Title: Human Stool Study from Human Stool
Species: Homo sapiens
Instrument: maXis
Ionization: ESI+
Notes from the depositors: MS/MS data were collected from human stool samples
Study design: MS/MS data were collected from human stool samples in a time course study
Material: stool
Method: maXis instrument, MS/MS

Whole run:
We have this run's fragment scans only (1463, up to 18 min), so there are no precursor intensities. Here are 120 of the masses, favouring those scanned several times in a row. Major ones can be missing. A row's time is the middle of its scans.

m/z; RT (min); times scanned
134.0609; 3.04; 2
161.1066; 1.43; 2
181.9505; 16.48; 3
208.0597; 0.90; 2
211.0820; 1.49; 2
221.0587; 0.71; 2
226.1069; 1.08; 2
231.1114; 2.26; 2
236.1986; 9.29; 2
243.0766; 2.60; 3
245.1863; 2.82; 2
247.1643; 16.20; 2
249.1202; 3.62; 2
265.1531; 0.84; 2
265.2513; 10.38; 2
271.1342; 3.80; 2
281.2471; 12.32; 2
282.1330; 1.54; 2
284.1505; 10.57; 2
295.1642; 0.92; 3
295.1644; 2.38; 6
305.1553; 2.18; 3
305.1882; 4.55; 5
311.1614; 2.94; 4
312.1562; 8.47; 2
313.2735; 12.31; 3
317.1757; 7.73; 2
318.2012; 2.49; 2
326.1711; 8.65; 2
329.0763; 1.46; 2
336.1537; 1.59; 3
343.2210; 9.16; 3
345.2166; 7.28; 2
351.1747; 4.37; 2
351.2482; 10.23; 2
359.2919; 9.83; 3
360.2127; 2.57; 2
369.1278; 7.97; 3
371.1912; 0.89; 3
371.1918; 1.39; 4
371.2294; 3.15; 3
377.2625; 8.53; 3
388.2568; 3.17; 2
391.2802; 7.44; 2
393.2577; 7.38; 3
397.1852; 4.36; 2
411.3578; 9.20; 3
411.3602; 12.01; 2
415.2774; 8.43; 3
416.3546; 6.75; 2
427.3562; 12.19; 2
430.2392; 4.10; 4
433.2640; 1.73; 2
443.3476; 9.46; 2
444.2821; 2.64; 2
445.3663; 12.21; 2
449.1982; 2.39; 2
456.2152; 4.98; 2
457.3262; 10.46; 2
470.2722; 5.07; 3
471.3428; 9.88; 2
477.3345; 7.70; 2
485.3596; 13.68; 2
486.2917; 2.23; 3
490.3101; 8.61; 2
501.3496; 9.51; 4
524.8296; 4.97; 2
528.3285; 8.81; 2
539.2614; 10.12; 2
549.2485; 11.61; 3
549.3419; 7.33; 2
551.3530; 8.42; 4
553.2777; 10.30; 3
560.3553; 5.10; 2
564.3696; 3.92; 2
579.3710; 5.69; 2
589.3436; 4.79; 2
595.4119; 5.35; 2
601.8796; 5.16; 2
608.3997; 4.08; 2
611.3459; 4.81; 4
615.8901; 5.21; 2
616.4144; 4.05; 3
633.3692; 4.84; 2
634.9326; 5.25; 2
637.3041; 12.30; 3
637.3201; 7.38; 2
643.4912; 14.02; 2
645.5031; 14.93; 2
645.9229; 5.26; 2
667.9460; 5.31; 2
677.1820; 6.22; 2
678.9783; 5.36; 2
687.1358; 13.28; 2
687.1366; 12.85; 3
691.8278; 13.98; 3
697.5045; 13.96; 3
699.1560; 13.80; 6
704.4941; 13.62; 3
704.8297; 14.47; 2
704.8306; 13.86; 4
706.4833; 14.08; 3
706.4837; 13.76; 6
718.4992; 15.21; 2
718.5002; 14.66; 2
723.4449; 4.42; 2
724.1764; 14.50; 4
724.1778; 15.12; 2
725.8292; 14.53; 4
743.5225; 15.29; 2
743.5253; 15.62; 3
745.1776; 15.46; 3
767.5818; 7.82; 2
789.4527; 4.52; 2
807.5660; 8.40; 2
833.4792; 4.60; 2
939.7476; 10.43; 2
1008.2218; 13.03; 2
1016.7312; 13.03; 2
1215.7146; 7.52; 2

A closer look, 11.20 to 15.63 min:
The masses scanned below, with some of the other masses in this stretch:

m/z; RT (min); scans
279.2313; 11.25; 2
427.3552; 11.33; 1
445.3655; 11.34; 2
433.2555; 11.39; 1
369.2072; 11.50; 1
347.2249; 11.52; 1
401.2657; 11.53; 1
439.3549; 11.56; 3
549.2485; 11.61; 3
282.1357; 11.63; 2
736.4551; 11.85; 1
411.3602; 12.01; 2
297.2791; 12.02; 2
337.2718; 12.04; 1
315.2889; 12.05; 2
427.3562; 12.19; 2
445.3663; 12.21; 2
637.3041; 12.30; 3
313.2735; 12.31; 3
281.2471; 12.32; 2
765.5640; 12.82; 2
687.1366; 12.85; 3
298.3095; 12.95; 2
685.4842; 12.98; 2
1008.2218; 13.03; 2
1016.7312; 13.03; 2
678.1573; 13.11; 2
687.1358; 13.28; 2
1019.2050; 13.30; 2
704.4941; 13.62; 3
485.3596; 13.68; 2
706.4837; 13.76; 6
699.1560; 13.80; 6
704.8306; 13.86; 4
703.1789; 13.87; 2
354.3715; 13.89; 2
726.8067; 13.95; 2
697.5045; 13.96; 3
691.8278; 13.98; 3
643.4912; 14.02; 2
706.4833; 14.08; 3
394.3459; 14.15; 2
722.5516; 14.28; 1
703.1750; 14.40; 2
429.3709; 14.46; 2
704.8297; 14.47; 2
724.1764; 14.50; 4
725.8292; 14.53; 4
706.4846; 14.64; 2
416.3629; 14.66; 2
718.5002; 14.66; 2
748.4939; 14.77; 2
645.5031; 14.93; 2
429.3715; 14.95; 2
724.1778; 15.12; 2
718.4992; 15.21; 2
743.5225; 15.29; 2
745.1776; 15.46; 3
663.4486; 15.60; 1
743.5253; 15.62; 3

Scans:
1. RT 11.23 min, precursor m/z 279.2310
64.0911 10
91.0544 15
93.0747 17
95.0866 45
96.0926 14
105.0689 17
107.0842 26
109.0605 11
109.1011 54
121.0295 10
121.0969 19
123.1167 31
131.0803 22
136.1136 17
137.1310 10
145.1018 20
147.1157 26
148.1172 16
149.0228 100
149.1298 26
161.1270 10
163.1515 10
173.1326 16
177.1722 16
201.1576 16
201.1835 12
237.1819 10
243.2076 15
Composition C18H31O2+; not identified further.

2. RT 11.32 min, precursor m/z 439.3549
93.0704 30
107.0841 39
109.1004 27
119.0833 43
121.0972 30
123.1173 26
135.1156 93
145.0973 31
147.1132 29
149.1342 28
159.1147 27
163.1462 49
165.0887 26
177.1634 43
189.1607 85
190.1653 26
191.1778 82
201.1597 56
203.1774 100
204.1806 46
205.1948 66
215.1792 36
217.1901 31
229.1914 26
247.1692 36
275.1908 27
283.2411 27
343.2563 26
Composition C30H47O2+; not identified further. Estimated probability 0.96. Class: Prenol lipids.
Peak formulas, by exact mass: 93.0704 = C7H9+; 107.0841 = C8H11+; 109.1004 = C8H13+; 119.0833 = C9H11+; 123.1173 = C9H15+; 135.1156 = C10H15+; 159.1147 = C12H15+; 163.1462 = C12H19+; 165.0887 = C10H13O2+; 177.1634 = C13H21+; 191.1778 = C14H23+; 203.1774 = C15H23+; 205.1948 = C15H25+; 215.1792 = C16H23+; 247.1692 = C16H23O2+; 283.2411 = C21H31+

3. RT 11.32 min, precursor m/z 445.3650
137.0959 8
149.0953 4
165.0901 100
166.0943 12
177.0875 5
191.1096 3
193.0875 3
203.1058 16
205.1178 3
Best ion formula, uncertain: C29H49O3+. Estimated probability 0.86.
Peak formulas, by exact mass: 137.0959 = C9H13O+; 149.0953 = C10H13O+; 165.0901 = C10H13O2+; 203.1058 = C13H15O2+

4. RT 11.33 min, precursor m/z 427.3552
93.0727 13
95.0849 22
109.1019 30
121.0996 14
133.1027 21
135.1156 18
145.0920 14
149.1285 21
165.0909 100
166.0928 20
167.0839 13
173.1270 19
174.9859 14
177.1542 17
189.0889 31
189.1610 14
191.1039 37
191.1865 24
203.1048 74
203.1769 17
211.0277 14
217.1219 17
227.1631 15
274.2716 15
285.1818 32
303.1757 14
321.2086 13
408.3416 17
Best ion formula, uncertain: C29H47O2+. A better scan would help confirm this. Estimated probability 0.77.
Peak formulas, by exact mass: 95.0849 = C7H11+; 109.1019 = C8H13+; 121.0996 = C9H13+; 133.1027 = C10H13+; 135.1156 = C10H15+; 165.0909 = C10H13O2+; 167.0839 = C13H11+; 189.0889 = C12H13O2+; 189.1610 = C14H21+; 191.1039 = C12H15O2+; 203.1048 = C13H15O2+; 203.1769 = C15H23+; 217.1219 = C14H17O2+; 285.1818 = C19H25O2+

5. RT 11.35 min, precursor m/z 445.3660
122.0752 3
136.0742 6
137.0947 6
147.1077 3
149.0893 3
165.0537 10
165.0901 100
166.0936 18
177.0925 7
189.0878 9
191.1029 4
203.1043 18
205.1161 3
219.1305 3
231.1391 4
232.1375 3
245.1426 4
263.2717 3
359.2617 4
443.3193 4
Composition C29H49O3+; not identified further. Estimated probability 0.99. Class: Prenol lipids.
Peak formulas, by exact mass: 137.0947 = C9H13O+; 165.0537 = C9H9O3+; 165.0901 = C10H13O2+; 177.0925 = C11H13O2+; 203.1043 = C13H15O2+; 231.1391 = C15H19O2+
Chance of each structure for C29H48O3 [M+H]+: Cc1c(C)c2c(c(C)c1O)CC(=O)C(C)(CCCC(C)CCCC(C)CCCC(C)C)O2, p=0.21; Cc1c(C)c2c(c(C)c1O)CCC(C=O)(CCCC(C)CCCC(C)CCCC(C)C)O2 (in silico), p=0.03; not listed, p=0.76

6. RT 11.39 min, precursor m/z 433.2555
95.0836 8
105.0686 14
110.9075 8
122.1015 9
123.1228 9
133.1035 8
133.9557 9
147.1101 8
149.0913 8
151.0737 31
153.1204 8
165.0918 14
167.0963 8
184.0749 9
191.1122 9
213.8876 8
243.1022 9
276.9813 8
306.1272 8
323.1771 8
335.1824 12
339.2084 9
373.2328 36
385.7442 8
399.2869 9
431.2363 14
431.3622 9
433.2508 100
Best ion formula, uncertain: C23H38NaO6+. A better scan would help confirm this.

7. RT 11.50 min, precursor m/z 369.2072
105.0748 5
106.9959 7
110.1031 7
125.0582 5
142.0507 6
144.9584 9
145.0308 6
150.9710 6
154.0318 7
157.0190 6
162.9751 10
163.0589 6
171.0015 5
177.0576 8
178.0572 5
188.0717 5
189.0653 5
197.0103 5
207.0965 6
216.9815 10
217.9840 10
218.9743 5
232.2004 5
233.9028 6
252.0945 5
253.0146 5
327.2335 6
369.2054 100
Best ion formula, uncertain: C18H34NaO4S+. This ion alone may not settle the call.

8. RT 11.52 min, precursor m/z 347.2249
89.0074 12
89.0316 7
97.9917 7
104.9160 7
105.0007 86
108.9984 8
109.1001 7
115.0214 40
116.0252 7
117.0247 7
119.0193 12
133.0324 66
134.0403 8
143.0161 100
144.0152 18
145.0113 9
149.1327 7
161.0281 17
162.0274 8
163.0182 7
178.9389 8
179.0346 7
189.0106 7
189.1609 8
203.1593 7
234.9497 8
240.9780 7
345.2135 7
Best ion formula, uncertain: C18H35O4S+. Estimated probability 0.52.
Peak formulas, by exact mass: 105.0007 = C3H5O2S+; 109.1001 = C8H13+; 115.0214 = C5H7OS+; 133.0324 = C5H9O2S+; 143.0161 = C6H7O2S+; 149.1327 = C11H17+; 161.0281 = C6H9O3S+
Chance of each structure for C18H34O4S [M+H]+: 4,5-dibutoxy-6-(butoxymethyl)thian-2-one, CCCCOCC1SC(=O)CC(OCCCC)C1OCCCC, p=0.05; 3-(3-dodecoxy-3-oxopropyl)sulfanylpropanoic acid, CCCCCCCCCCCCOC(=O)CCSCCC(=O)O, p=0.05; not listed, p=0.90

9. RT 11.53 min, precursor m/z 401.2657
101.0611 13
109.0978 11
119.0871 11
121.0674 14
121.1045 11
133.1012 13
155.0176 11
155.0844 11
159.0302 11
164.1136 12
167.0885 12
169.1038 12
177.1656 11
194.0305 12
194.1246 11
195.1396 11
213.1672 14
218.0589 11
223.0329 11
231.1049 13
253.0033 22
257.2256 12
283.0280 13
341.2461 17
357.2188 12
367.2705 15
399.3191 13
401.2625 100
Best ion formula, uncertain: C25H37O4+. A better scan would help confirm this. Some main peaks are unassigned, so the spectrum may be mixed.

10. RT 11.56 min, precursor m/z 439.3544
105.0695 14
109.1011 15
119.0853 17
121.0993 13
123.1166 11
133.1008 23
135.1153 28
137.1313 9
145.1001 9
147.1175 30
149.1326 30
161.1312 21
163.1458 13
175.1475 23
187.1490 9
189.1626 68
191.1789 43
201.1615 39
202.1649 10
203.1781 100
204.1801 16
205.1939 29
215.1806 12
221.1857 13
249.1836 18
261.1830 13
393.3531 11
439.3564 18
Ion C30H47O2+, likely [M+H-H2O]+ of C30H48O3; structure open. A better scan would help confirm this. Estimated probability 0.79.
Peak formulas, by exact mass: 105.0695 = C8H9+; 109.1011 = C8H13+; 119.0853 = C9H11+; 121.0993 = C9H13+; 123.1166 = C9H15+; 133.1008 = C10H13+; 135.1153 = C10H15+; 137.1313 = C10H17+; 145.1001 = C11H13+; 147.1175 = C11H15+; 149.1326 = C11H17+; 161.1312 = C12H17+; 163.1458 = C12H19+; 175.1475 = C13H19+; 187.1490 = C14H19+; 189.1626 = C14H21+; 191.1789 = C14H23+; 201.1615 = C15H21+; 203.1781 = C15H23+; 205.1939 = C15H25+; 215.1806 = C16H23+; 249.1836 = C16H25O2+; 261.1830 = C17H25O2+; 393.3531 = C29H45+; 439.3564 = C30H47O2+ precursor
Chance of each structure: Oleanolic acid, CC1(C)CCC2(C(=O)O)CCC3(C)C(=CCC4C5(C)CCC(O)C(C)(C)C5CCC43C)C2C1 as [M+H-H2O]+, p=0.17; Katonic acid, CC1(C(=O)O)CCC2(C)CCC3(C)C(=CCC4C5(C)CCC(O)C(C)(C)C5CCC43C)C2C1 as [M+H-H2O]+, p=0.09; Betulinic Acid, C=C(C)C1CCC2(C(=O)O)CCC3(C)C(CCC4C5(C)CCC(O)C(C)(C)C5CCC43C)C12 as [M+H-H2O]+, p=0.07; Ursolic acid, CC1CCC2(C(=O)O)CCC3(C)C(=CCC4C5(C)CCC(O)C(C)(C)C5CCC43C)C2C1C as [M+H-H2O]+, p=0.06; CC1(C)CCC2(C(=O)O)CCC3(C)C(=CCC4C5(C)CC=CC(C)(C)C5CCC43C)C2C1 as [M+H]+, p=0.06; not listed, p=0.55

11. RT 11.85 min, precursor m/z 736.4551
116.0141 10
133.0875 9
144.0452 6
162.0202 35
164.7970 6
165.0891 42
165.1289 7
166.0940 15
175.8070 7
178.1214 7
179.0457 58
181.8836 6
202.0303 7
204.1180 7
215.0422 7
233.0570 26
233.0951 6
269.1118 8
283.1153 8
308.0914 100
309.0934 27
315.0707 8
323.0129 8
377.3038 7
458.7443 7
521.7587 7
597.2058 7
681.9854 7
Ion C39H66N3O8S+, likely [M+H]+ of C39H65N3O8S; structure open. A better scan would help confirm this. Estimated probability 0.81.
Peak formulas, by exact mass: 144.0452 = C9H6NO+; 162.0202 = C5H8NO3S+; 165.1289 = C11H17O+; 178.1214 = C11H16NO+; 179.0457 = C8H7N2O3+

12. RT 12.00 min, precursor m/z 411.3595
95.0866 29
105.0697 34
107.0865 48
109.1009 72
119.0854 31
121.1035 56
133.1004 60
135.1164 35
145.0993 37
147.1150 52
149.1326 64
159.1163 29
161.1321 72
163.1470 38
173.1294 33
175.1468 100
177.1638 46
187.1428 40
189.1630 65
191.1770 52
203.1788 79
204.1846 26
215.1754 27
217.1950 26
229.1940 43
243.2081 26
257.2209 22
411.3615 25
Composition C29H47O+; not identified further. A better scan would help confirm this. Estimated probability 0.93.
Peak formulas, by exact mass: 95.0866 = C7H11+; 105.0697 = C8H9+; 107.0865 = C8H11+; 109.1009 = C8H13+; 119.0854 = C9H11+; 133.1004 = C10H13+; 135.1164 = C10H15+; 145.0993 = C11H13+; 147.1150 = C11H15+; 149.1326 = C11H17+; 159.1163 = C12H15+; 161.1321 = C12H17+; 163.1470 = C12H19+; 175.1468 = C13H19+; 177.1638 = C13H21+; 189.1630 = C14H21+; 191.1770 = C14H23+; 203.1788 = C15H23+; 217.1950 = C16H25+; 229.1940 = C17H25+; 243.2081 = C18H27+; 411.3615 = C29H47O+ precursor

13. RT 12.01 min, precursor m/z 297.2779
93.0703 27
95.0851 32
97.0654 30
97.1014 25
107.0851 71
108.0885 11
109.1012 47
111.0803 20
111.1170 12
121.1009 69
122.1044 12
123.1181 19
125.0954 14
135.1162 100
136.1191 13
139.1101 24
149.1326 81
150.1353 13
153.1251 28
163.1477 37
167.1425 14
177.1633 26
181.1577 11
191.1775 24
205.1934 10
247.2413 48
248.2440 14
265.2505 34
Tentatively the lipid FA 18:1 methyl ester (C19H36O2, [M+H]+). Estimated probability 0.57.
Peak formulas, by exact mass: 93.0703 = C7H9+; 95.0851 = C7H11+; 97.0654 = C6H9O+; 97.1014 = C7H13+; 107.0851 = C8H11+; 109.1012 = C8H13+; 111.0803 = C7H11O+; 111.1170 = C8H15+; 121.1009 = C9H13+; 123.1181 = C9H15+; 125.0954 = C8H13O+; 135.1162 = C10H15+; 139.1101 = C9H15O+; 149.1326 = C11H17+; 153.1251 = C10H17O+; 163.1477 = C12H19+; 167.1425 = C11H19O+; 181.1577 = C12H21O+; 247.2413 = C18H31+; 265.2505 = C18H33O+

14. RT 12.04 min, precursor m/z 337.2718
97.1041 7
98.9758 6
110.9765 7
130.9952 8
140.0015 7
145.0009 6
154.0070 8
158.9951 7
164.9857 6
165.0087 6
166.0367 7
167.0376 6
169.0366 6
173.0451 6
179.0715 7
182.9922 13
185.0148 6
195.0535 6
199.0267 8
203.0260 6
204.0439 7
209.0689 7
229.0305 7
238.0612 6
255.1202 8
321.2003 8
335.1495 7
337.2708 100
Composition C19H38NaO3+; not identified further. This ion alone may not settle the call.

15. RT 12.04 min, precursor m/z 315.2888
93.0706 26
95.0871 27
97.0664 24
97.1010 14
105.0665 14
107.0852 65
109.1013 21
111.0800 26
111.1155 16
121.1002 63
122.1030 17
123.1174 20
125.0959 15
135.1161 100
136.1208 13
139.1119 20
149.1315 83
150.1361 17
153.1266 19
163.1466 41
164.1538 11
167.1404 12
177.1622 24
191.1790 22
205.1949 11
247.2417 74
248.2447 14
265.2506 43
Ion C19H39O3+, likely [M+H]+ of C19H38O3; structure open. Estimated probability 0.98. Class: Fatty Acyls.
Peak formulas, by exact mass: 93.0706 = C7H9+; 95.0871 = C7H11+; 97.0664 = C6H9O+; 97.1010 = C7H13+; 107.0852 = C8H11+; 109.1013 = C8H13+; 111.0800 = C7H11O+; 111.1155 = C8H15+; 121.1002 = C9H13+; 123.1174 = C9H15+; 125.0959 = C8H13O+; 135.1161 = C10H15+; 139.1119 = C9H15O+; 149.1315 = C11H17+; 153.1266 = C10H17O+; 163.1466 = C12H19+; 247.2417 = C18H31+; 265.2506 = C18H33O+

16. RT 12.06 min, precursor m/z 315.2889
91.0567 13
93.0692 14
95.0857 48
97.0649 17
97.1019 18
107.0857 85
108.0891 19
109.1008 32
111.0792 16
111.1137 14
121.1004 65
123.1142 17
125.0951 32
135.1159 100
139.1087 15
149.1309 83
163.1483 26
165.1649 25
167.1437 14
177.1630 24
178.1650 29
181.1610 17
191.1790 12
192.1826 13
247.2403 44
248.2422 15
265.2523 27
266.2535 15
Ion C19H39O3+, likely [M+H]+ of C19H38O3; structure open. Estimated probability 0.97. Class: Fatty Acyls.
Peak formulas, by exact mass: 93.0692 = C7H9+; 95.0857 = C7H11+; 97.0649 = C6H9O+; 97.1019 = C7H13+; 107.0857 = C8H11+; 109.1008 = C8H13+; 111.0792 = C7H11O+; 121.1004 = C9H13+; 125.0951 = C8H13O+; 135.1159 = C10H15+; 149.1309 = C11H17+; 163.1483 = C12H19+; 165.1649 = C12H21+; 167.1437 = C11H19O+; 247.2403 = C18H31+; 265.2523 = C18H33O+

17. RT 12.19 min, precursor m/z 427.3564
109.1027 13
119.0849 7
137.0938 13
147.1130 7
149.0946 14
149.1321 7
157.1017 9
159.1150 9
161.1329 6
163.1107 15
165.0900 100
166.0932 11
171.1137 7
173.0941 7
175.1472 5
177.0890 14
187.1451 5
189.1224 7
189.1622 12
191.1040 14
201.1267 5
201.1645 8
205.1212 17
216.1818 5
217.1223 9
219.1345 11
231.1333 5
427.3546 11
Composition C29H47O2+; not identified further. Estimated probability 0.91.
Peak formulas, by exact mass: 109.1027 = C8H13+; 119.0849 = C9H11+; 137.0938 = C9H13O+; 149.0946 = C10H13O+; 149.1321 = C11H17+; 157.1017 = C12H13+; 159.1150 = C12H15+; 161.1329 = C12H17+; 163.1107 = C11H15O+; 165.0900 = C10H13O2+; 173.0941 = C12H13O+; 175.1472 = C13H19+; 177.0890 = C11H13O2+; 189.1622 = C14H21+; 191.1040 = C12H15O2+; 201.1267 = C14H17O+; 201.1645 = C15H21+; 205.1212 = C13H17O2+; 217.1223 = C14H17O2+; 427.3546 = C29H47O2+ precursor
Chance of each structure for C29H46O2 [M+H]+: CC(C)=CCCC(C)=CCCC(C)CCCC1(C)CCc2c(C)c(O)c(C)c(C)c2O1, p=0.15; Cc1c(C)c2c(c(C)c1O)CCC(C)(CCCC(C)CC=CC(C)C=CCC(C)C)O2, p=0.07; not listed, p=0.78

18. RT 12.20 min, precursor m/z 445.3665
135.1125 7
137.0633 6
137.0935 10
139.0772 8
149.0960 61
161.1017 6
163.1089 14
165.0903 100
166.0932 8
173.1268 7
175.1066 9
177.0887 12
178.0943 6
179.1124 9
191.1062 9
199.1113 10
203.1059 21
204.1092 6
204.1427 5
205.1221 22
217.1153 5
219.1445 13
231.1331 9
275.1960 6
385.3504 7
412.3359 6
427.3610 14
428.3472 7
Composition C29H49O3+; not identified further. Estimated probability 1.00. Class: Prenol lipids.
Peak formulas, by exact mass: 149.0960 = C10H13O+; 165.0903 = C10H13O2+; 177.0887 = C11H13O2+; 191.1062 = C12H15O2+; 199.1113 = C14H15O+; 203.1059 = C13H15O2+; 205.1221 = C13H17O2+
Chance of each structure for C29H48O3 [M+H]+: Cc1c(C)c2c(c(C)c1O)CC(=O)C(C)(CCCC(C)CCCC(C)CCCC(C)C)O2, p=0.07; Cc1c(C)c2c(c(C)c1O)CCC(C)(CCCC(C)CCCC(C)CCCC(C)C=O)O2 (in silico), p=0.05; not listed, p=0.88

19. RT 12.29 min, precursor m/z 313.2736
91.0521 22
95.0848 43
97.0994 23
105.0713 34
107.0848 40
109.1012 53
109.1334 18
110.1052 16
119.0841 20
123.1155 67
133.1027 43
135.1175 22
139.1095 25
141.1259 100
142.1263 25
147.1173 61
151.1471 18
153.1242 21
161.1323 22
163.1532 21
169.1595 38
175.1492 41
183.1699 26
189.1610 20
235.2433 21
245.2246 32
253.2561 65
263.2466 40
Ion C19H37O3+, likely [M+H]+ of C19H36O3; structure open. Estimated probability 0.94. Class: Fatty Acyls.
Peak formulas, by exact mass: 91.0521 = C7H7+; 95.0848 = C7H11+; 97.0994 = C7H13+; 105.0713 = C8H9+; 107.0848 = C8H11+; 109.1012 = C8H13+; 119.0841 = C9H11+; 123.1155 = C9H15+; 135.1175 = C10H15+; 139.1095 = C9H15O+; 141.1259 = C9H17O+; 147.1173 = C11H15+; 151.1471 = C11H19+; 161.1323 = C12H17+; 169.1595 = C11H21O+; 235.2433 = C17H31+; 245.2246 = C18H29+
Chance of each structure for C19H36O3 [M+H]+: Methyl 10-oxooctadecanoate, CCCCCCCCC(=O)CCCCCCCCC(=O)OC, p=0.10; not listed, p=0.90

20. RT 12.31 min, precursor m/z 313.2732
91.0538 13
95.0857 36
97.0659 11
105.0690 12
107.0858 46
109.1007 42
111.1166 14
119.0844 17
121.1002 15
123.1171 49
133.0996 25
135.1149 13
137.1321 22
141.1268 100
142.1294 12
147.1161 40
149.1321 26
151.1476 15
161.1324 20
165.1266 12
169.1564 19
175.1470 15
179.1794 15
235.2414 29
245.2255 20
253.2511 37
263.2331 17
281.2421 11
Ion C19H37O3+, likely [M+H]+ of C19H36O3; structure open. Estimated probability 0.93.
Peak formulas, by exact mass: 91.0538 = C7H7+; 95.0857 = C7H11+; 97.0659 = C6H9O+; 105.0690 = C8H9+; 107.0858 = C8H11+; 109.1007 = C8H13+; 111.1166 = C8H15+; 119.0844 = C9H11+; 121.1002 = C9H13+; 123.1171 = C9H15+; 133.0996 = C10H13+; 135.1149 = C10H15+; 137.1321 = C10H17+; 141.1268 = C9H17O+; 147.1161 = C11H15+; 149.1321 = C11H17+; 151.1476 = C11H19+; 161.1324 = C12H17+; 165.1266 = C11H17O+; 169.1564 = C11H21O+; 179.1794 = C13H23+; 235.2414 = C17H31+; 245.2255 = C18H29+; 253.2511 = C17H33O+; 263.2331 = C18H31O+

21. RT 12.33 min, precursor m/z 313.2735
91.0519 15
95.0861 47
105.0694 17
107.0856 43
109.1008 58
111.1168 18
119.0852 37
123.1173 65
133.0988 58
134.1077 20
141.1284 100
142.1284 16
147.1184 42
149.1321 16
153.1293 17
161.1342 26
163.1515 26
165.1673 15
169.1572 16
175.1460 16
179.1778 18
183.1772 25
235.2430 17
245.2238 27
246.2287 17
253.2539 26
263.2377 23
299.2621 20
Ion C19H37O3+, likely [M+H]+ of C19H36O3; structure open. Estimated probability 0.91. Class: Fatty Acyls.
Peak formulas, by exact mass: 95.0861 = C7H11+; 105.0694 = C8H9+; 107.0856 = C8H11+; 109.1008 = C8H13+; 111.1168 = C8H15+; 119.0852 = C9H11+; 123.1173 = C9H15+; 141.1284 = C9H17O+; 149.1321 = C11H17+; 169.1572 = C11H21O+; 179.1778 = C13H23+; 235.2430 = C17H31+; 245.2238 = C18H29+; 253.2539 = C17H33O+; 263.2377 = C18H31O+

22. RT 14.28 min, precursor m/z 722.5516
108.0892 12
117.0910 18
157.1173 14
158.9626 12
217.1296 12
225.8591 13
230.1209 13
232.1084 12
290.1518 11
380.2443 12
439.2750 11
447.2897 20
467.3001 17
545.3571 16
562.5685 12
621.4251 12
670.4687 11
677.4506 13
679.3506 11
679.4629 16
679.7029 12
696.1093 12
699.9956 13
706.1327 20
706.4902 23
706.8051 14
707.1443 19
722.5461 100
Composition C40H77NNaO8+; not identified further. This ion alone may not settle the call. Some main peaks are unassigned, so the spectrum may be mixed.

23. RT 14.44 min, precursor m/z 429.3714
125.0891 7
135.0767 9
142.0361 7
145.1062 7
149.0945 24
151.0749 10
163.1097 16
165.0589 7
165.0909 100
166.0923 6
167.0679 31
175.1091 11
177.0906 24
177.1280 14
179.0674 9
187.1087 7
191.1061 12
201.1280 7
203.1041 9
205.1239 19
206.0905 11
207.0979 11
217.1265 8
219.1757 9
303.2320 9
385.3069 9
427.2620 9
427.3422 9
Composition C29H49O2+; not identified further. Estimated probability 0.92.
Peak formulas, by exact mass: 149.0945 = C10H13O+; 151.0749 = C9H11O2+; 163.1097 = C11H15O+; 165.0909 = C10H13O2+; 177.0906 = C11H13O2+; 177.1280 = C12H17O+; 191.1061 = C12H15O2+; 201.1280 = C14H17O+; 203.1041 = C13H15O2+; 205.1239 = C13H17O2+; 219.1757 = C15H23O+; 303.2320 = C20H31O2+; 385.3069 = C26H41O2+

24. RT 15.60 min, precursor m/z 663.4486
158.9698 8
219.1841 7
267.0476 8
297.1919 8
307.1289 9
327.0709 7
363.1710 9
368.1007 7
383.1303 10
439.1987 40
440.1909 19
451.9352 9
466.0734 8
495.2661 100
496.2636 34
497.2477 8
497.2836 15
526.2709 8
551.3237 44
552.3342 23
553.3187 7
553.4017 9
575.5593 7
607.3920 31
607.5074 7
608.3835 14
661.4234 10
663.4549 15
Composition C42H64O4P+; not identified further. Estimated probability 0.94.
Peak formulas, by exact mass: 439.1987 = C26H32O4P+; 495.2661 = C30H40O4P+; 497.2836 = C30H42O4P+; 551.3237 = C34H48O4P+; 607.3920 = C38H56O4P+; 663.4549 = C42H64O4P+ precursor
Chance of each structure for C42H63O4P [M+H]+: Tris(2,4-di-tert-butylphenyl)phosphate, CC(C)(C)c1ccc(OP(=O)(Oc2ccc(C(C)(C)C)cc2C(C)(C)C)Oc2ccc(C(C)(C)C)cc2C(C)(C)C)c(C(C)(C)C)c1, p=0.22; tris(2,5-ditert-butylphenyl) phosphate, CC(C)(C)c1ccc(C(C)(C)C)c(OP(=O)(Oc2cc(C(C)(C)C)ccc2C(C)(C)C)Oc2cc(C(C)(C)C)ccc2C(C)(C)C)c1, p=0.03; not listed, p=0.75

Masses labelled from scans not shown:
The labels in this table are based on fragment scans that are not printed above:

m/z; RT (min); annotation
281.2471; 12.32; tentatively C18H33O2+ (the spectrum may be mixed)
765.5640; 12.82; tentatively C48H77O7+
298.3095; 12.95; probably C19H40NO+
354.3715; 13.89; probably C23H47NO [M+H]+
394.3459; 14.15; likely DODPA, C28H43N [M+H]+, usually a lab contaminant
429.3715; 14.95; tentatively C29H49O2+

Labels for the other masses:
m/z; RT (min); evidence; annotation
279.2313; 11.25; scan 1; probably C18H31O2+
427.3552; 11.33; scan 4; tentatively C29H47O2+
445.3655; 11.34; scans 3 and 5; tentatively C29H49O3+
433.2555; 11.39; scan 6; tentatively C23H38NaO6+
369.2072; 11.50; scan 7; tentatively C18H34NaO4S+
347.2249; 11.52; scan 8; tentatively C18H35O4S+
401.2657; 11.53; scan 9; tentatively C25H37O4+ (the spectrum may be mixed)
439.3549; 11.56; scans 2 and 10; probably C30H48O3 [M+H-H2O]+
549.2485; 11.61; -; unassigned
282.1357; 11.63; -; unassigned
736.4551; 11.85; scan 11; probably C39H65N3O8S [M+H]+
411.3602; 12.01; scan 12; probably C29H47O+
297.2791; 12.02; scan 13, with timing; tentatively FA 18:1 methyl ester, C19H36O2 [M+H]+, though it may just be [M+H-H2O]+ of the molecule that gives 315.2889 (C19H38O3)
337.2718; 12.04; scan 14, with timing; probably [M+Na]+ of the molecule that gives 315.2889 (C19H38O3)
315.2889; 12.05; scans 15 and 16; probably C19H38O3 [M+H]+
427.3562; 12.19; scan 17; C29H47O2+
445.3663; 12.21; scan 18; C29H49O3+
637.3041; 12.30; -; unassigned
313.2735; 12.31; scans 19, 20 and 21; probably C19H36O3 [M+H]+
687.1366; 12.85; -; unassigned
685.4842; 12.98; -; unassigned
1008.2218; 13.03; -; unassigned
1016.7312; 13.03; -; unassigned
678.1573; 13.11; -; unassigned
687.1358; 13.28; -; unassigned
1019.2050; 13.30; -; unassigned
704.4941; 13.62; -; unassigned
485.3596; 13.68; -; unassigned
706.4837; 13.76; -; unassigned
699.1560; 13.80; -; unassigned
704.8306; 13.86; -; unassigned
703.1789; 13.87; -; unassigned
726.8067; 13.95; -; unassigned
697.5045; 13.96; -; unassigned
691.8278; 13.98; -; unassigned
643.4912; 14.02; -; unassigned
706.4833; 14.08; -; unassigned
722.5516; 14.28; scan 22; probably C40H77NNaO8+ (the spectrum may be mixed)
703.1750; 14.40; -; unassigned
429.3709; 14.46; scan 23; C29H49O2+
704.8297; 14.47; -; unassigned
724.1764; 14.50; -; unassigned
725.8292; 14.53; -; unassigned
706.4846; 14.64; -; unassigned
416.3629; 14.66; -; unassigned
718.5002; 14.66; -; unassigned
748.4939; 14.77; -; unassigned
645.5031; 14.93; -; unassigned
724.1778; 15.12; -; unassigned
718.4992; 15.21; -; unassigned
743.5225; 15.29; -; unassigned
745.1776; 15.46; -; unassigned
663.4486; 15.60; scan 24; C42H64O4P+
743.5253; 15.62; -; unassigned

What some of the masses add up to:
- At 12.05 min, 2 masses probably come from one molecule, C19H38O3: 315.2889 [M+H]+ and 337.2718 [M+Na]+.